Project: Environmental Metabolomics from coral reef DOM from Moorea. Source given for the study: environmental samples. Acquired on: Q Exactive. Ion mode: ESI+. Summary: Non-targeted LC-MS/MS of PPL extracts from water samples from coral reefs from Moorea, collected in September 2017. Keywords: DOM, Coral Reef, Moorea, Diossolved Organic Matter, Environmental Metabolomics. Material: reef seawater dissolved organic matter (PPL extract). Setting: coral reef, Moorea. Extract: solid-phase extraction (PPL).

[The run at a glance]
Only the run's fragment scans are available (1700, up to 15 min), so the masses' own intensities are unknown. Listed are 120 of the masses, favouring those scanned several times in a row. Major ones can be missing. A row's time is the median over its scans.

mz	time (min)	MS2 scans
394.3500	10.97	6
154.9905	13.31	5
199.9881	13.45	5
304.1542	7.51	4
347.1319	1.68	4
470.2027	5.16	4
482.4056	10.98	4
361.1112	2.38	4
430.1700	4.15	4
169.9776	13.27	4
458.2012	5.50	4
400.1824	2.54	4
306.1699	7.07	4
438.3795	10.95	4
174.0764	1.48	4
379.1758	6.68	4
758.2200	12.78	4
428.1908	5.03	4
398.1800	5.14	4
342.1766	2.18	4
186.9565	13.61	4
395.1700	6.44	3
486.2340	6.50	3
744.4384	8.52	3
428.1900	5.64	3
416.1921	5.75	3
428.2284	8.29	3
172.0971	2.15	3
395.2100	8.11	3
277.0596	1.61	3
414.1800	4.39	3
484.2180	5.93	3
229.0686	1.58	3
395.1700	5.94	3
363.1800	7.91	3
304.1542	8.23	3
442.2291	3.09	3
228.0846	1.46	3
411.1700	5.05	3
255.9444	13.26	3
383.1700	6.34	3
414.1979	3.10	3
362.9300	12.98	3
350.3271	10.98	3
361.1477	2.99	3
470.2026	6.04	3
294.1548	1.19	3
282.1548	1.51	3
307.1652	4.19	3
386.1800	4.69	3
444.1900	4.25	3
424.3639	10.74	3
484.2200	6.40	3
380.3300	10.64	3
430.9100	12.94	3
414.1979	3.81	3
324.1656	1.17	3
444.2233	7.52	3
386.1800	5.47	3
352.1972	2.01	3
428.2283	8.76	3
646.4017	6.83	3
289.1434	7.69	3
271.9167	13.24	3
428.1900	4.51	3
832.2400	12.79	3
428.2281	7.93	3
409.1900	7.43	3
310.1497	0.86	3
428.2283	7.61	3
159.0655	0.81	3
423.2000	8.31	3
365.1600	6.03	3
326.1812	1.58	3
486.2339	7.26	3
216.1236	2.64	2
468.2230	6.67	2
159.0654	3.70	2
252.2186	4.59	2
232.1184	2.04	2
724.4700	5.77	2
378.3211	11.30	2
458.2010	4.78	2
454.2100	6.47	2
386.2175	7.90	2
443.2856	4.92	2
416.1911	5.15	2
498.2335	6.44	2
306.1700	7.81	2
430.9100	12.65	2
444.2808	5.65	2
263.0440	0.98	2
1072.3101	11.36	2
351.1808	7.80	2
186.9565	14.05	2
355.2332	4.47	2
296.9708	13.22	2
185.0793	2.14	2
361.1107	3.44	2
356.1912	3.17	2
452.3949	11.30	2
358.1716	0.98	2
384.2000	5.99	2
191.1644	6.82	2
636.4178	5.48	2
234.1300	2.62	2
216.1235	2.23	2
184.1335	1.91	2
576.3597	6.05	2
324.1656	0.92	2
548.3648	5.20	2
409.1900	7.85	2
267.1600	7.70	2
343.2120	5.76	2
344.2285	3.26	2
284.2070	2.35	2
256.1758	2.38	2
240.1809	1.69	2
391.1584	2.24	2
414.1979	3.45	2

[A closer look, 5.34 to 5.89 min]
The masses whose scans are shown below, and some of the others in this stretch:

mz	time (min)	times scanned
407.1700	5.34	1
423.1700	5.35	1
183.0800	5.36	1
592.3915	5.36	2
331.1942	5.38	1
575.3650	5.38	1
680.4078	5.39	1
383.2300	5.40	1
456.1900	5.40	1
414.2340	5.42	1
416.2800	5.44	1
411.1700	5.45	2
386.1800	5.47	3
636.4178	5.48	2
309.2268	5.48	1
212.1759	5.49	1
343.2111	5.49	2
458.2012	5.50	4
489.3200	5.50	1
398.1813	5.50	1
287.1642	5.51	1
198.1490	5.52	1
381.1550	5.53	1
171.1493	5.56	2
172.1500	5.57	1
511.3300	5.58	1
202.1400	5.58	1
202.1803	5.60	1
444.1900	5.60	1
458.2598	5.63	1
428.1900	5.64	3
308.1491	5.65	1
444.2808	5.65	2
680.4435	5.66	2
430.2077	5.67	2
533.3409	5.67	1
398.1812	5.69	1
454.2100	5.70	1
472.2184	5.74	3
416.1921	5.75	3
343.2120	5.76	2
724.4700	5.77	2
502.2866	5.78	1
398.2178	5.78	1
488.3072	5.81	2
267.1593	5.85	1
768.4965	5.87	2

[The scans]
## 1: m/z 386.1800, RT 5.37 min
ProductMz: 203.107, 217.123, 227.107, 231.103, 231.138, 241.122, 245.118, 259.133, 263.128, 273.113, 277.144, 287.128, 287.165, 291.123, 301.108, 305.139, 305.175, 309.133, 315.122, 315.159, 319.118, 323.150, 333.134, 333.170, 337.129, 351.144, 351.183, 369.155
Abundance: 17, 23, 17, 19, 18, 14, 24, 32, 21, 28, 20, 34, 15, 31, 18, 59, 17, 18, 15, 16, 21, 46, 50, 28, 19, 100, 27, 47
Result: C18H28NO8+; most likely C18H24O8 as [M+NH4]+. No structure assigned.
Fragment ions:
- 369.155: C18H25O8+ (loss of NH3)
- 351.144: C18H23O7+ (loss of H2O + NH3)
- 337.129: C17H21O7+
- 333.134: C18H21O6+ (loss of 2 H2O + NH3)
- 323.150: C17H23O6+ (loss of CH5NO2)
- 319.118: C17H19O6+
- 315.122: C18H19O5+
- 309.133: C16H21O6+ (loss of C2H7NO2)
- 305.139: C17H21O5+
- 301.108: C17H17O5+
- 291.123: C16H19O5+
- 287.128: C17H19O4+
- 277.144: C16H21O4+ (loss of C2H7NO4)
- 273.113: C16H17O4+
- 263.128: C15H19O4+ (loss of C3H9NO4)
- 259.133: C16H19O3+
- 245.118: C15H17O3+
- 241.122: C16H17O2+
- 231.138: C15H19O2+ (loss of C3H9NO6)
- 227.107: C15H15O2+
- 217.123: C14H17O2+ (loss of C4H11NO6)
- 203.107: C13H15O2+ (loss of C5H13NO6)

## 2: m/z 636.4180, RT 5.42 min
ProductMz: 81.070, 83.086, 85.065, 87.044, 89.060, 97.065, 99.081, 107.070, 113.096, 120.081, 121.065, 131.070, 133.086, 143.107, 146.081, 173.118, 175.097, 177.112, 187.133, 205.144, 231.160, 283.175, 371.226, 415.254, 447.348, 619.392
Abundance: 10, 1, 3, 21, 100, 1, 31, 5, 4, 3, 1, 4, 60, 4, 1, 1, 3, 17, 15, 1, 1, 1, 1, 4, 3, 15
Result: C28H62NO14+; most likely C28H58O14 as [M+NH4]+. No structure assigned.
Fragment ions:
- 619.392: C28H59O14+ (loss of NH3)
- 187.133: C10H19O3+
- 177.112: C8H17O4+
- 143.107: C8H15O2+
- 133.086: C6H13O3+
- 107.070: C4H11O3+
- 99.081: C6H11O+
- 89.060: C4H9O2+
- 87.044: C4H7O2+
- 81.070: C6H9+

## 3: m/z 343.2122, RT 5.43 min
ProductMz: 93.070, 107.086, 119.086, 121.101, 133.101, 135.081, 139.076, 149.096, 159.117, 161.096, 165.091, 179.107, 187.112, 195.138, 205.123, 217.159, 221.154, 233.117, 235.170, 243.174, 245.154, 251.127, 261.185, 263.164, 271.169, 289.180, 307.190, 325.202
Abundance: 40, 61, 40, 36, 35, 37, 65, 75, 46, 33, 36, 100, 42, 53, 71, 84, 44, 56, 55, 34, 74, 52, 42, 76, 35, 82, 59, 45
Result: C18H31O6+; most likely C18H30O6 as [M+H]+. No structure assigned.
Fragment ions:
- 325.202: C18H29O5+ (loss of H2O)
- 289.180: C18H25O3+ (loss of 3 H2O)
- 271.169: C18H23O2+
- 263.164: C16H23O3+
- 261.185: C17H25O2+
- 245.154: C16H21O2+
- 243.174: C17H23O+
- 235.170: C15H23O2+ (loss of C3H8O4)
- 221.154: C14H21O2+ (loss of C4H10O4)
- 217.159: C15H21O+
- 195.138: C12H19O2+ (loss of C6H12O4)
- 187.112: C13H15O+
- 179.107: C11H15O2+ (loss of C7H16O4)
- 165.091: C10H13O2+ (loss of C8H18O4)
- 161.096: C11H13O+
- 159.117: C12H15+
- 149.096: C10H13O+ (loss of C8H18O5)
- 139.076: C8H11O2+
- 135.081: C9H11O+
- 133.101: C10H13+
- 121.101: C9H13+
- 119.086: C9H11+
- 107.086: C8H11+
- 93.070: C7H9+

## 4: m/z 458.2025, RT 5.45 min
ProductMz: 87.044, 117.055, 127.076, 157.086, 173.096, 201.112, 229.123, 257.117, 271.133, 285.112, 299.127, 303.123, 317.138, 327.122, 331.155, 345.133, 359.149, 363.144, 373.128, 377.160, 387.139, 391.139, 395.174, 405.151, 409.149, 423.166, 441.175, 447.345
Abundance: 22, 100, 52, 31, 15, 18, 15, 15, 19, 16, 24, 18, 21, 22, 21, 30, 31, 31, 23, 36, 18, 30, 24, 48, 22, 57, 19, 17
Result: C21H32NO10+; most likely C21H28O10 as [M+NH4]+. No structure assigned.
Fragment ions:
- 441.175: C21H29O10+ (loss of NH3)
- 423.166: C21H27O9+ (loss of H2O + NH3)
- 409.149: C20H25O9+
- 391.139: C20H23O8+
- 377.160: C20H25O7+
- 373.128: C20H21O7+
- 363.144: C19H23O7+
- 359.149: C20H23O6+
- 345.133: C19H21O6+
- 331.155: C19H23O5+
- 327.122: C19H19O5+
- 229.123: C15H17O2+
- 201.112: C10H17O4+
- 173.096: C12H13O+
- 157.086: C8H13O3+
- 127.076: C7H11O2+
- 117.055: C5H9O3+
- 87.044: C4H7O2+

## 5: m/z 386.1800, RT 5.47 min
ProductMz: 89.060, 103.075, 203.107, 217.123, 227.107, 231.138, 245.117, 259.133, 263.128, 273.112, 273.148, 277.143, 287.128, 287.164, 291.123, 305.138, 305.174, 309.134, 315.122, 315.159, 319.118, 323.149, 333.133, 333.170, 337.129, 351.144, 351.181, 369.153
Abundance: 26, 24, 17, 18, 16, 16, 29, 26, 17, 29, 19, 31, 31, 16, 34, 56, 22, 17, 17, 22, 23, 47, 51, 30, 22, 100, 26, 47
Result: C18H28NO8+; most likely C18H24O8 as [M+NH4]+. No structure assigned.
Fragment ions:
- 351.144: C18H23O7+ (loss of H2O + NH3)
- 337.129: C17H21O7+
- 333.133: C18H21O6+ (loss of 2 H2O + NH3)
- 323.149: C17H23O6+ (loss of CH5NO2)
- 319.118: C17H19O6+
- 315.122: C18H19O5+
- 309.134: C16H21O6+ (loss of C2H7NO2)
- 305.138: C17H21O5+
- 291.123: C16H19O5+
- 287.128: C17H19O4+
- 277.143: C16H21O4+ (loss of C2H7NO4)
- 273.148: C17H21O3+
- 273.112: C16H17O4+
- 263.128: C15H19O4+ (loss of C3H9NO4)
- 259.133: C16H19O3+
- 245.117: C15H17O3+
- 231.138: C15H19O2+ (loss of C3H9NO6)
- 227.107: C15H15O2+
- 217.123: C14H17O2+ (loss of C4H11NO6)
- 203.107: C13H15O2+ (loss of C5H13NO6)
- 103.075: C5H11O2+
- 89.060: C4H9O2+

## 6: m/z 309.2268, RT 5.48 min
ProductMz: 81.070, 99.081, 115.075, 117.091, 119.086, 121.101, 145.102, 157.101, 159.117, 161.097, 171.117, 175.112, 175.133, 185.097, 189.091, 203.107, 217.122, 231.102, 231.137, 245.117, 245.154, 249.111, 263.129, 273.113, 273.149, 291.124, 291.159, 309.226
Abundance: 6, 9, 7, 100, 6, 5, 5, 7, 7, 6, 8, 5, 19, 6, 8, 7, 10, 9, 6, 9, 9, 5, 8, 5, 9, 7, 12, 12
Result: C15H33O6+; most likely C15H32O6 as [M+H]+. No structure assigned.
Fragment ions:
- 309.226: C15H33O6+ precursor
- 175.133: C9H19O3+ (loss of C6H14O3)
- 161.097: C11H13O+
- 159.117: C12H15+
- 157.101: C12H13+
- 145.102: C11H13+
- 121.101: C9H13+
- 119.086: C9H11+
- 117.091: C6H13O2+ (loss of C9H20O4)
- 115.075: C6H11O2+
- 99.081: C6H11O+
- 81.070: C6H9+

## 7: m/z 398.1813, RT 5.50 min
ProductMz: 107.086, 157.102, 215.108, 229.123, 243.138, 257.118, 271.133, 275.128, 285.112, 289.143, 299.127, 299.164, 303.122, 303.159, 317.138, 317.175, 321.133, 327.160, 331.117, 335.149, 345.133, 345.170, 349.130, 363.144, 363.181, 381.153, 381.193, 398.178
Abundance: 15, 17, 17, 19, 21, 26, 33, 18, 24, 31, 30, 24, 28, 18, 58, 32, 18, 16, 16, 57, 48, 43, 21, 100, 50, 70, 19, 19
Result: C19H28NO8+; most likely C19H24O8 as [M+NH4]+. No structure assigned.
Fragment ions:
- 398.178: C19H28NO8+ precursor
- 363.144: C19H23O7+ (loss of H2O + NH3)
- 349.130: C18H21O7+
- 345.133: C19H21O6+ (loss of 2 H2O + NH3)
- 335.149: C18H23O6+ (loss of CH5NO2)
- 317.138: C18H21O5+
- 303.159: C18H23O4+ (loss of CH5NO4)
- 303.122: C17H19O5+
- 299.127: C18H19O4+
- 289.143: C17H21O4+ (loss of C2H7NO4)
- 285.112: C17H17O4+
- 275.128: C16H19O4+ (loss of C3H9NO4)
- 271.133: C17H19O3+
- 257.118: C16H17O3+
- 243.138: C16H19O2+ (loss of C3H9NO6)
- 229.123: C15H17O2+ (loss of C4H11NO6)
- 215.108: C14H15O2+ (loss of C5H13NO6)
- 157.102: C12H13+
- 107.086: C8H11+

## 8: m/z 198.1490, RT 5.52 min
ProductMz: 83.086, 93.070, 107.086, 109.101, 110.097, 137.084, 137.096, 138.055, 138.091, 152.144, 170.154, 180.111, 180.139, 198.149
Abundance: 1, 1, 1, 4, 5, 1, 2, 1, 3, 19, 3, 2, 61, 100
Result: Ion formula C11H20NO2+; adduct and structure open.
Fragment ions:
- 198.149: C11H20NO2+ precursor
- 180.139: C11H18NO+ (loss of H2O)
- 170.154: C10H20NO+ (loss of CO)
- 152.144: C10H18N+ (loss of CH2O2)
- 138.091: C8H12NO+ (loss of C3H8O)
- 110.097: C7H12N+ (loss of C4H8O2)
- 109.101: C8H13+ (loss of C3H7NO2)

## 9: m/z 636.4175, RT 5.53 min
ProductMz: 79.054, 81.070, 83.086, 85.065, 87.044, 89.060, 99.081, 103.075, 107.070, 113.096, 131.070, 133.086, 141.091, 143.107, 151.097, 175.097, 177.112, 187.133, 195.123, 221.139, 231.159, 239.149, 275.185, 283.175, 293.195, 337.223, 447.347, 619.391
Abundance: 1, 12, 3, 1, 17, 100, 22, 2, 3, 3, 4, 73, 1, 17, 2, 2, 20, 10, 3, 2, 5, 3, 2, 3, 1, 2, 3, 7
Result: C28H62NO14+; most likely C28H58O14 as [M+NH4]+. No structure assigned.
Fragment ions:
- 619.391: C28H59O14+ (loss of NH3)
- 231.159: C12H23O4+
- 187.133: C10H19O3+
- 177.112: C8H17O4+
- 143.107: C8H15O2+
- 133.086: C6H13O3+
- 131.070: C6H11O3+
- 99.081: C6H11O+
- 89.060: C4H9O2+
- 87.044: C4H7O2+
- 81.070: C6H9+

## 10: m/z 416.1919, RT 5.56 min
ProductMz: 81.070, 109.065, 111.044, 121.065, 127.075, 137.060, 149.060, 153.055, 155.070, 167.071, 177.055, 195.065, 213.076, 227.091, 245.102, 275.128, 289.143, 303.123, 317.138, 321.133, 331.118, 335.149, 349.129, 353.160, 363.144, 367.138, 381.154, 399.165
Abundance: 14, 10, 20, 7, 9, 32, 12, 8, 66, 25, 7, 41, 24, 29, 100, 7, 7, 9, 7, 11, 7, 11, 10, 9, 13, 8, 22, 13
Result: C19H30NO9+; most likely C19H26O9 as [M+NH4]+. No structure assigned.
Fragment ions:
- 399.165: C19H27O9+ (loss of NH3)
- 381.154: C19H25O8+ (loss of H2O + NH3)
- 367.138: C18H23O8+
- 363.144: C19H23O7+ (loss of 2 H2O + NH3)
- 353.160: C18H25O7+ (loss of CH5NO2)
- 349.129: C18H21O7+
- 335.149: C18H23O6+
- 331.118: C18H19O6+
- 321.133: C17H21O6+
- 317.138: C18H21O5+
- 303.123: C17H19O5+
- 289.143: C17H21O4+
- 275.128: C16H19O4+
- 245.102: C11H17O6+ (loss of C8H13NO3)
- 227.091: C11H15O5+ (loss of C8H15NO4)
- 213.076: C10H13O5+
- 195.065: C10H11O4+
- 177.055: C10H9O3+
- 167.071: C9H11O3+
- 155.070: C8H11O3+
- 153.055: C8H9O3+
- 149.060: C9H9O2+
- 137.060: C8H9O2+
- 127.075: C7H11O2+
- 121.065: C8H9O+
- 111.044: C6H7O2+
- 109.065: C7H9O+
- 81.070: C6H9+

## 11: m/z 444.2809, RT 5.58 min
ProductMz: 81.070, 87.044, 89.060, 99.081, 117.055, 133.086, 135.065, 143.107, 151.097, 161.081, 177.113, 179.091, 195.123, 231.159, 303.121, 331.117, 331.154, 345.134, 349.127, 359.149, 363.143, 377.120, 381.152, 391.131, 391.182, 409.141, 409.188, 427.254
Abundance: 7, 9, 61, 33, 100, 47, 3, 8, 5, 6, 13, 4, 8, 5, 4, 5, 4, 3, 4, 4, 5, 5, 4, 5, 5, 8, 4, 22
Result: C19H42NO10+; most likely C19H38O10 as [M+NH4]+. No structure assigned.
Fragment ions:
- 427.254: C19H39O10+ (loss of NH3)
- 231.159: C12H23O4+
- 195.123: C8H19O5+
- 179.091: C7H15O5+
- 177.113: C8H17O4+
- 161.081: C7H13O4+
- 151.097: C6H15O4+
- 143.107: C8H15O2+
- 133.086: C6H13O3+
- 117.055: C5H9O3+
- 99.081: C6H11O+
- 89.060: C4H9O2+
- 87.044: C4H7O2+
- 81.070: C6H9+

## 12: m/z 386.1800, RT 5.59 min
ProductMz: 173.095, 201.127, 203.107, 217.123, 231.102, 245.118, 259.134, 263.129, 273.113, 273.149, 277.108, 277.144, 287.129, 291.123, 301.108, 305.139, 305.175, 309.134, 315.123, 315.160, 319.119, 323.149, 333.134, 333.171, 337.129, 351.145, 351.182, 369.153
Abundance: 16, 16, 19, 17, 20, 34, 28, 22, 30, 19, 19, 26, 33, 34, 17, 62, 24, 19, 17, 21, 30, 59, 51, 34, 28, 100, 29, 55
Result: C18H28NO8+; most likely C18H24O8 as [M+NH4]+. No structure assigned.
Fragment ions:
- 351.145: C18H23O7+ (loss of H2O + NH3)
- 337.129: C17H21O7+
- 333.134: C18H21O6+ (loss of 2 H2O + NH3)
- 323.149: C17H23O6+ (loss of CH5NO2)
- 319.119: C17H19O6+
- 315.123: C18H19O5+
- 309.134: C16H21O6+ (loss of C2H7NO2)
- 305.139: C17H21O5+
- 301.108: C17H17O5+
- 291.123: C16H19O5+
- 287.129: C17H19O4+
- 277.144: C16H21O4+ (loss of C2H7NO4)
- 277.108: C15H17O5+
- 273.149: C17H21O3+
- 273.113: C16H17O4+
- 263.129: C15H19O4+ (loss of C3H9NO4)
- 259.134: C16H19O3+
- 245.118: C15H17O3+
- 217.123: C14H17O2+ (loss of C4H11NO6)
- 203.107: C13H15O2+ (loss of C5H13NO6)
- 201.127: C14H17O+ (loss of C4H11NO7)
- 173.095: C12H13O+

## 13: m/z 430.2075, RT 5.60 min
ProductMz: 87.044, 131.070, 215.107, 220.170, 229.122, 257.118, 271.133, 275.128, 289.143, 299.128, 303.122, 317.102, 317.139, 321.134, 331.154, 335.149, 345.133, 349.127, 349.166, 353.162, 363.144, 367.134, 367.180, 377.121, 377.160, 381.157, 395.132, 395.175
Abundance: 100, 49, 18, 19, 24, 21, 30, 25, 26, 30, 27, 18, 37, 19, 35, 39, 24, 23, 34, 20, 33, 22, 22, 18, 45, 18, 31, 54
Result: C20H32NO9+; most likely C20H28O9 as [M+NH4]+. No structure assigned.
Fragment ions:
- 377.160: C20H25O7+ (loss of 2 H2O + NH3)
- 363.144: C19H23O7+
- 345.133: C19H21O6+
- 335.149: C18H23O6+
- 331.154: C19H23O5+
- 321.134: C17H21O6+
- 317.139: C18H21O5+
- 317.102: C17H17O6+
- 303.122: C17H19O5+
- 299.128: C18H19O4+
- 289.143: C17H21O4+
- 271.133: C17H19O3+
- 229.122: C15H17O2+
- 220.170: C14H22NO+
- 215.107: C14H15O2+
- 131.070: C6H11O3+
- 87.044: C4H7O2+

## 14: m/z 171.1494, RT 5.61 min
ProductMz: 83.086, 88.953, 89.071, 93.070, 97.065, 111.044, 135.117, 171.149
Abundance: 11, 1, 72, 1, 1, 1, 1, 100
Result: C9H19N2O+; most likely C9H18N2O as [M+H]+. No structure assigned.
Fragment ions:
- 171.149: C9H19N2O+ precursor
- 89.071: C3H9N2O+ (loss of C6H10)
- 83.086: C6H11+ (loss of C3H8N2O)
Ranked candidates for C9H18N2O [M+H]+:
- 2-amino-N-cyclohexylpropanamide, CC(N)C(=O)NC1CCCCC1 8%
- 2-(methylamino)-N-(1-methylcyclopentyl)acetamide, CNCC(=O)NC1(C)CCCC1 4%
- 1-Cyclohexyl-3-ethylurea, CCNC(=O)NC1CCCCC1 4%
- something else 84%

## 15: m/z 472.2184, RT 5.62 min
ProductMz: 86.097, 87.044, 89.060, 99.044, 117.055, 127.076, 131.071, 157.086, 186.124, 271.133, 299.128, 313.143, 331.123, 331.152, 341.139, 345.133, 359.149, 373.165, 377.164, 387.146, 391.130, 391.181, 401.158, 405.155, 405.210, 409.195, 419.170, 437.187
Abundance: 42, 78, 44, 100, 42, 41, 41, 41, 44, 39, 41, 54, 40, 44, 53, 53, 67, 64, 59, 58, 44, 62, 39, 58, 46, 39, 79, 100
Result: Ion formula C22H34NO10+; adduct and structure open.
Fragment ions:
- 419.170: C22H27O8+ (loss of 2 H2O + NH3)
- 405.155: C21H25O8+
- 373.165: C21H25O6+
- 359.149: C20H23O6+
- 345.133: C19H21O6+
- 341.139: C20H21O5+
- 313.143: C19H21O4+
- 157.086: C8H13O3+
- 131.071: C6H11O3+
- 127.076: C7H11O2+
- 117.055: C5H9O3+
- 99.044: C5H7O2+
- 89.060: C4H9O2+
- 87.044: C4H7O2+

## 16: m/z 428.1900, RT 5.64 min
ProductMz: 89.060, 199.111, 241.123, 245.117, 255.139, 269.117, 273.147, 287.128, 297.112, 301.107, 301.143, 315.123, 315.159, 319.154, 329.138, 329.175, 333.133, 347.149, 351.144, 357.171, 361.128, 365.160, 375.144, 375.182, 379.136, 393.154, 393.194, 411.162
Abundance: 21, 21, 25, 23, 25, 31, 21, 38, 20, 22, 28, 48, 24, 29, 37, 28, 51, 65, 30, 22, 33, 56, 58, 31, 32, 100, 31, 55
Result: C20H30NO9+; most likely C20H26O9 as [M+NH4]+. No structure assigned.
Fragment ions:
- 393.154: C20H25O8+ (loss of H2O + NH3)
- 375.144: C20H23O7+ (loss of 2 H2O + NH3)
- 365.160: C19H25O7+ (loss of CH5NO2)
- 361.128: C19H21O7+
- 351.144: C18H23O7+ (loss of C2H7NO2)
- 347.149: C19H23O6+
- 333.133: C18H21O6+
- 329.138: C19H21O5+
- 319.154: C18H23O5+ (loss of C2H7NO4)
- 315.159: C19H23O4+
- 315.123: C18H19O5+
- 301.143: C18H21O4+
- 301.107: C17H17O5+
- 297.112: C18H17O4+
- 287.128: C17H19O4+
- 269.117: C17H17O3+
- 255.139: C17H19O2+
- 245.117: C15H17O3+ (loss of C5H13NO6)
- 199.111: C14H15O+
- 89.060: C4H9O2+

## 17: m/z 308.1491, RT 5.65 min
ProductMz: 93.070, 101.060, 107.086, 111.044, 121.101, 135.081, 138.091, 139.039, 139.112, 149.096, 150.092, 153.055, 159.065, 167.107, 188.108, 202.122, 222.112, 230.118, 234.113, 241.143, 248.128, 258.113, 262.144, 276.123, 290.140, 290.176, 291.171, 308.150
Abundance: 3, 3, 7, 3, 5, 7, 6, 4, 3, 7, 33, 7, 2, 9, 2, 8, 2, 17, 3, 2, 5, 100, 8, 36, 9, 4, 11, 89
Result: C16H22NO5+; most likely C16H21NO5 as [M+H]+. No structure assigned.
Fragment ions:
- 308.150: C16H22NO5+ precursor
- 290.140: C16H20NO4+ (loss of H2O)
- 276.123: C15H18NO4+ (loss of CH4O)
- 262.144: C15H20NO3+ (loss of CH2O2)
- 258.113: C15H16NO3+
- 248.128: C14H18NO3+ (loss of C2H4O2)
- 230.118: C14H16NO2+ (loss of C2H6O3)
- 202.122: C13H16NO+ (loss of C3H6O4)
- 167.107: C10H15O2+ (loss of C6H7NO3)
- 153.055: C8H9O3+ (loss of C8H13NO2)
- 150.092: C9H12NO+ (loss of C7H10O4)
- 149.096: C10H13O+ (loss of C6H9NO4)
- 139.039: C7H7O3+ (loss of C9H15NO2)
- 138.091: C8H12NO+ (loss of C8H10O4)
- 135.081: C9H11O+ (loss of C7H11NO4)
- 121.101: C9H13+ (loss of C7H9NO5)
- 107.086: C8H11+

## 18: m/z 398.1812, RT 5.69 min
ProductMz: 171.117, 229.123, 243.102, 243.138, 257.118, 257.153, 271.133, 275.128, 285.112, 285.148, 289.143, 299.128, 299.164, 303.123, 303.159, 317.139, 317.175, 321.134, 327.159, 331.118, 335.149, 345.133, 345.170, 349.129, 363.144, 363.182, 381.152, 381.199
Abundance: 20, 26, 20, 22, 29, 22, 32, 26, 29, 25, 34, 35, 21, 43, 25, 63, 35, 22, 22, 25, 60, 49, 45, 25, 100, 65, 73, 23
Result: C19H28NO8+; most likely C19H24O8 as [M+NH4]+. No structure assigned.
Fragment ions:
- 363.144: C19H23O7+ (loss of H2O + NH3)
- 349.129: C18H21O7+
- 345.133: C19H21O6+ (loss of 2 H2O + NH3)
- 335.149: C18H23O6+ (loss of CH5NO2)
- 331.118: C18H19O6+
- 321.134: C17H21O6+ (loss of C2H7NO2)
- 317.139: C18H21O5+
- 303.159: C18H23O4+ (loss of CH5NO4)
- 303.123: C17H19O5+
- 299.128: C18H19O4+
- 289.143: C17H21O4+ (loss of C2H7NO4)
- 285.148: C18H21O3+
- 285.112: C17H17O4+
- 275.128: C16H19O4+ (loss of C3H9NO4)
- 271.133: C17H19O3+
- 257.153: C17H21O2+ (loss of C2H7NO6)
- 257.118: C16H17O3+
- 243.138: C16H19O2+ (loss of C3H9NO6)
- 229.123: C15H17O2+ (loss of C4H11NO6)
- 171.117: C13H15+

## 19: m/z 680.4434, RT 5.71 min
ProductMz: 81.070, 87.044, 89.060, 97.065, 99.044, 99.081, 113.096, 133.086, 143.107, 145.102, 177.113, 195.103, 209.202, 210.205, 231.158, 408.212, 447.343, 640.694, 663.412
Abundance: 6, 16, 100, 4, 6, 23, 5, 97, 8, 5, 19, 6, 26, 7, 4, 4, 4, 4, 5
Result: C30H66NO15+; most likely C30H62O15 as [M+NH4]+. No structure assigned. Class: Organooxygen compounds.
Fragment ions:
- 177.113: C8H17O4+
- 145.102: C11H13+
- 143.107: C8H15O2+
- 133.086: C6H13O3+
- 113.096: C7H13O+
- 99.081: C6H11O+
- 99.044: C5H7O2+
- 97.065: C6H9O+
- 89.060: C4H9O2+
- 87.044: C4H7O2+
- 81.070: C6H9+
Ranked candidates for C30H62O15 [M+NH4]+:
- CCC(COCCOCCOCCOCCO)(COCCOCCOCCOCCO)COCCOCCOCCOCCO (in silico) 10%
- OCCOCCOCCOCCOCCOCCOCCCCOCCOCCOCCOCCOCCOCCOCCO 4%
- something else 86%

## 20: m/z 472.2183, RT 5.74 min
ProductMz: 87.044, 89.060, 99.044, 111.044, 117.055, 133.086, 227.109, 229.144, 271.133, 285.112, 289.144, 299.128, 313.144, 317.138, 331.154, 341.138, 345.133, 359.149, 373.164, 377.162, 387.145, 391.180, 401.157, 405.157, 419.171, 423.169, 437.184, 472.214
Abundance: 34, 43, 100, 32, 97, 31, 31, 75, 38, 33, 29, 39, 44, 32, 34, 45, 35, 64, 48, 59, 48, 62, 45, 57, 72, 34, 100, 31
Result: C22H34NO10+; most likely C22H30O10 as [M+NH4]+. No structure assigned.
Fragment ions:
- 472.214: C22H34NO10+ precursor
- 419.171: C22H27O8+ (loss of 2 H2O + NH3)
- 387.145: C21H23O7+
- 359.149: C20H23O6+
- 345.133: C19H21O6+
- 341.138: C20H21O5+
- 331.154: C19H23O5+
- 313.144: C19H21O4+
- 289.144: C17H21O4+ (loss of C5H13NO6)
- 229.144: C12H21O4+
- 133.086: C6H13O3+
- 117.055: C5H9O3+
- 111.044: C6H7O2+
- 99.044: C5H7O2+
- 89.060: C4H9O2+
- 87.044: C4H7O2+

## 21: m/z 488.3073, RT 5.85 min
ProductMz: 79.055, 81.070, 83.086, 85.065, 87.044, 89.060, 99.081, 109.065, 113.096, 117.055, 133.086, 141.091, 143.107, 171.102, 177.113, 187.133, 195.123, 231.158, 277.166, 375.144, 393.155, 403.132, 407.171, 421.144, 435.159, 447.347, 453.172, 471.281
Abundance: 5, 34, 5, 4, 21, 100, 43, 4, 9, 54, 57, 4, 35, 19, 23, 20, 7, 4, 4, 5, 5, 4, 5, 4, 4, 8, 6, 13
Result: C21H46NO11+; most likely C21H42O11 as [M+NH4]+. No structure assigned.
Fragment ions:
- 471.281: C21H43O11+ (loss of NH3)
- 195.123: C8H19O5+
- 187.133: C10H19O3+
- 177.113: C8H17O4+
- 171.102: C9H15O3+
- 143.107: C8H15O2+
- 133.086: C6H13O3+
- 117.055: C5H9O3+
- 113.096: C7H13O+
- 99.081: C6H11O+
- 89.060: C4H9O2+
- 87.044: C4H7O2+
- 85.065: C5H9O+
- 83.086: C6H11+
- 81.070: C6H9+
- 79.055: C6H7+

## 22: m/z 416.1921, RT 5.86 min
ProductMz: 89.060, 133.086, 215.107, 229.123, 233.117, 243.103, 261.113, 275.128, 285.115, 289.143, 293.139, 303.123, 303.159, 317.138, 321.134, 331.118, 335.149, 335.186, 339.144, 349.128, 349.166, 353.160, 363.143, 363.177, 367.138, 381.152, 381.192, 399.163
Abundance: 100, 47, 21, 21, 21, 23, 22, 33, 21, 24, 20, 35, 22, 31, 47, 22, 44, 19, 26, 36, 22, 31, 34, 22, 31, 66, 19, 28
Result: C19H30NO9+; most likely C19H26O9 as [M+NH4]+. No structure assigned.
Fragment ions:
- 363.143: C19H23O7+ (loss of 2 H2O + NH3)
- 353.160: C18H25O7+ (loss of CH5NO2)
- 349.128: C18H21O7+
- 339.144: C17H23O7+ (loss of C2H7NO2)
- 335.149: C18H23O6+
- 331.118: C18H19O6+
- 321.134: C17H21O6+
- 317.138: C18H21O5+
- 303.159: C18H23O4+
- 303.123: C17H19O5+
- 293.139: C16H21O5+ (loss of C3H9NO4)
- 289.143: C17H21O4+
- 275.128: C16H19O4+
- 233.117: C14H17O3+ (loss of C5H13NO6)
- 215.107: C14H15O2+
- 133.086: C6H13O3+
- 89.060: C4H9O2+

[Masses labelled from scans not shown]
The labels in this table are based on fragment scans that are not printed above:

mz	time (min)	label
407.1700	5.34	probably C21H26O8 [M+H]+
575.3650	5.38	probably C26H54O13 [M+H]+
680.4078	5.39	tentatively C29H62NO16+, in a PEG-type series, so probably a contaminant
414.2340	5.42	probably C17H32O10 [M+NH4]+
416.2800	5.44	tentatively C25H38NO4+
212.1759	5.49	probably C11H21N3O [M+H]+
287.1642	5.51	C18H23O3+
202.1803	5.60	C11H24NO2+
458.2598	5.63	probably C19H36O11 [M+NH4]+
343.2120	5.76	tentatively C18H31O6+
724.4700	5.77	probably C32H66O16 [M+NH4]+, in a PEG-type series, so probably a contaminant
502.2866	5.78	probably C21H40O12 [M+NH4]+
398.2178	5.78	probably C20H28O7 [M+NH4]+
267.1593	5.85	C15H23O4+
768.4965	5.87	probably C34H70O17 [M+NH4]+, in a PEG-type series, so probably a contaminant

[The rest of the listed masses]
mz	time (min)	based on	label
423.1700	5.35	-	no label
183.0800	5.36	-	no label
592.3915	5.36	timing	probably [M+NH4]+ of the molecule that gives 575.3650 (C26H54O13)
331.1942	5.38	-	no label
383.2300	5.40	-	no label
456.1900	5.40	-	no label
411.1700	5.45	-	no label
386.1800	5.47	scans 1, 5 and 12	probably C18H24O8 [M+NH4]+
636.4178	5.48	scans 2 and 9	probably C28H58O14 [M+NH4]+, in a PEG-type series, so probably a contaminant
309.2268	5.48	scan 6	probably C15H32O6 [M+H]+
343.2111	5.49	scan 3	probably C18H30O6 [M+H]+
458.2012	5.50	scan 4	probably C21H28O10 [M+NH4]+
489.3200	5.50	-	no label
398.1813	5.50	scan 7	probably C19H24O8 [M+NH4]+
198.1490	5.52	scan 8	C11H20NO2+
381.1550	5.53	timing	probably [M+H]+ of the molecule that gives 398.1813 (C19H24O8)
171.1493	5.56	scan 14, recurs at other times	probably C9H18N2O [M+H]+ (perhaps background, or a peak's tail)
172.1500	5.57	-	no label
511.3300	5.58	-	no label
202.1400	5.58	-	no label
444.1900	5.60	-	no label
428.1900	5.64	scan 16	probably C20H26O9 [M+NH4]+
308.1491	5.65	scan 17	probably C16H21NO5 [M+H]+
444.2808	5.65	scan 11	probably C19H38O10 [M+NH4]+, in a PEG-type series, so probably a contaminant
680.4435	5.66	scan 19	probably C30H62O15 [M+NH4]+, in a PEG-type series, so probably a contaminant
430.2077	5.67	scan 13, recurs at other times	probably C20H28O9 [M+NH4]+ (perhaps background, or a peak's tail)
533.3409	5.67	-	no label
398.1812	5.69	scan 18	probably C19H24O8 [M+NH4]+
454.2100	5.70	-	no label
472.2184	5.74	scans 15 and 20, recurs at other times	probably C22H30O10 [M+NH4]+ (perhaps background, or a peak's tail)
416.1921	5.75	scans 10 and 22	probably C19H26O9 [M+NH4]+
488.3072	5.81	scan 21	probably C21H42O11 [M+NH4]+, in a PEG-type series, so probably a contaminant

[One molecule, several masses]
- At 5.38 min, 2 masses probably come from one molecule, C26H54O13: 575.3650 [M+H]+ and 592.3915 [M+NH4]+.
- At 5.50 min, 2 masses probably come from one molecule, C19H24O8: 398.1813 [M+NH4]+ and 381.1550 [M+H]+.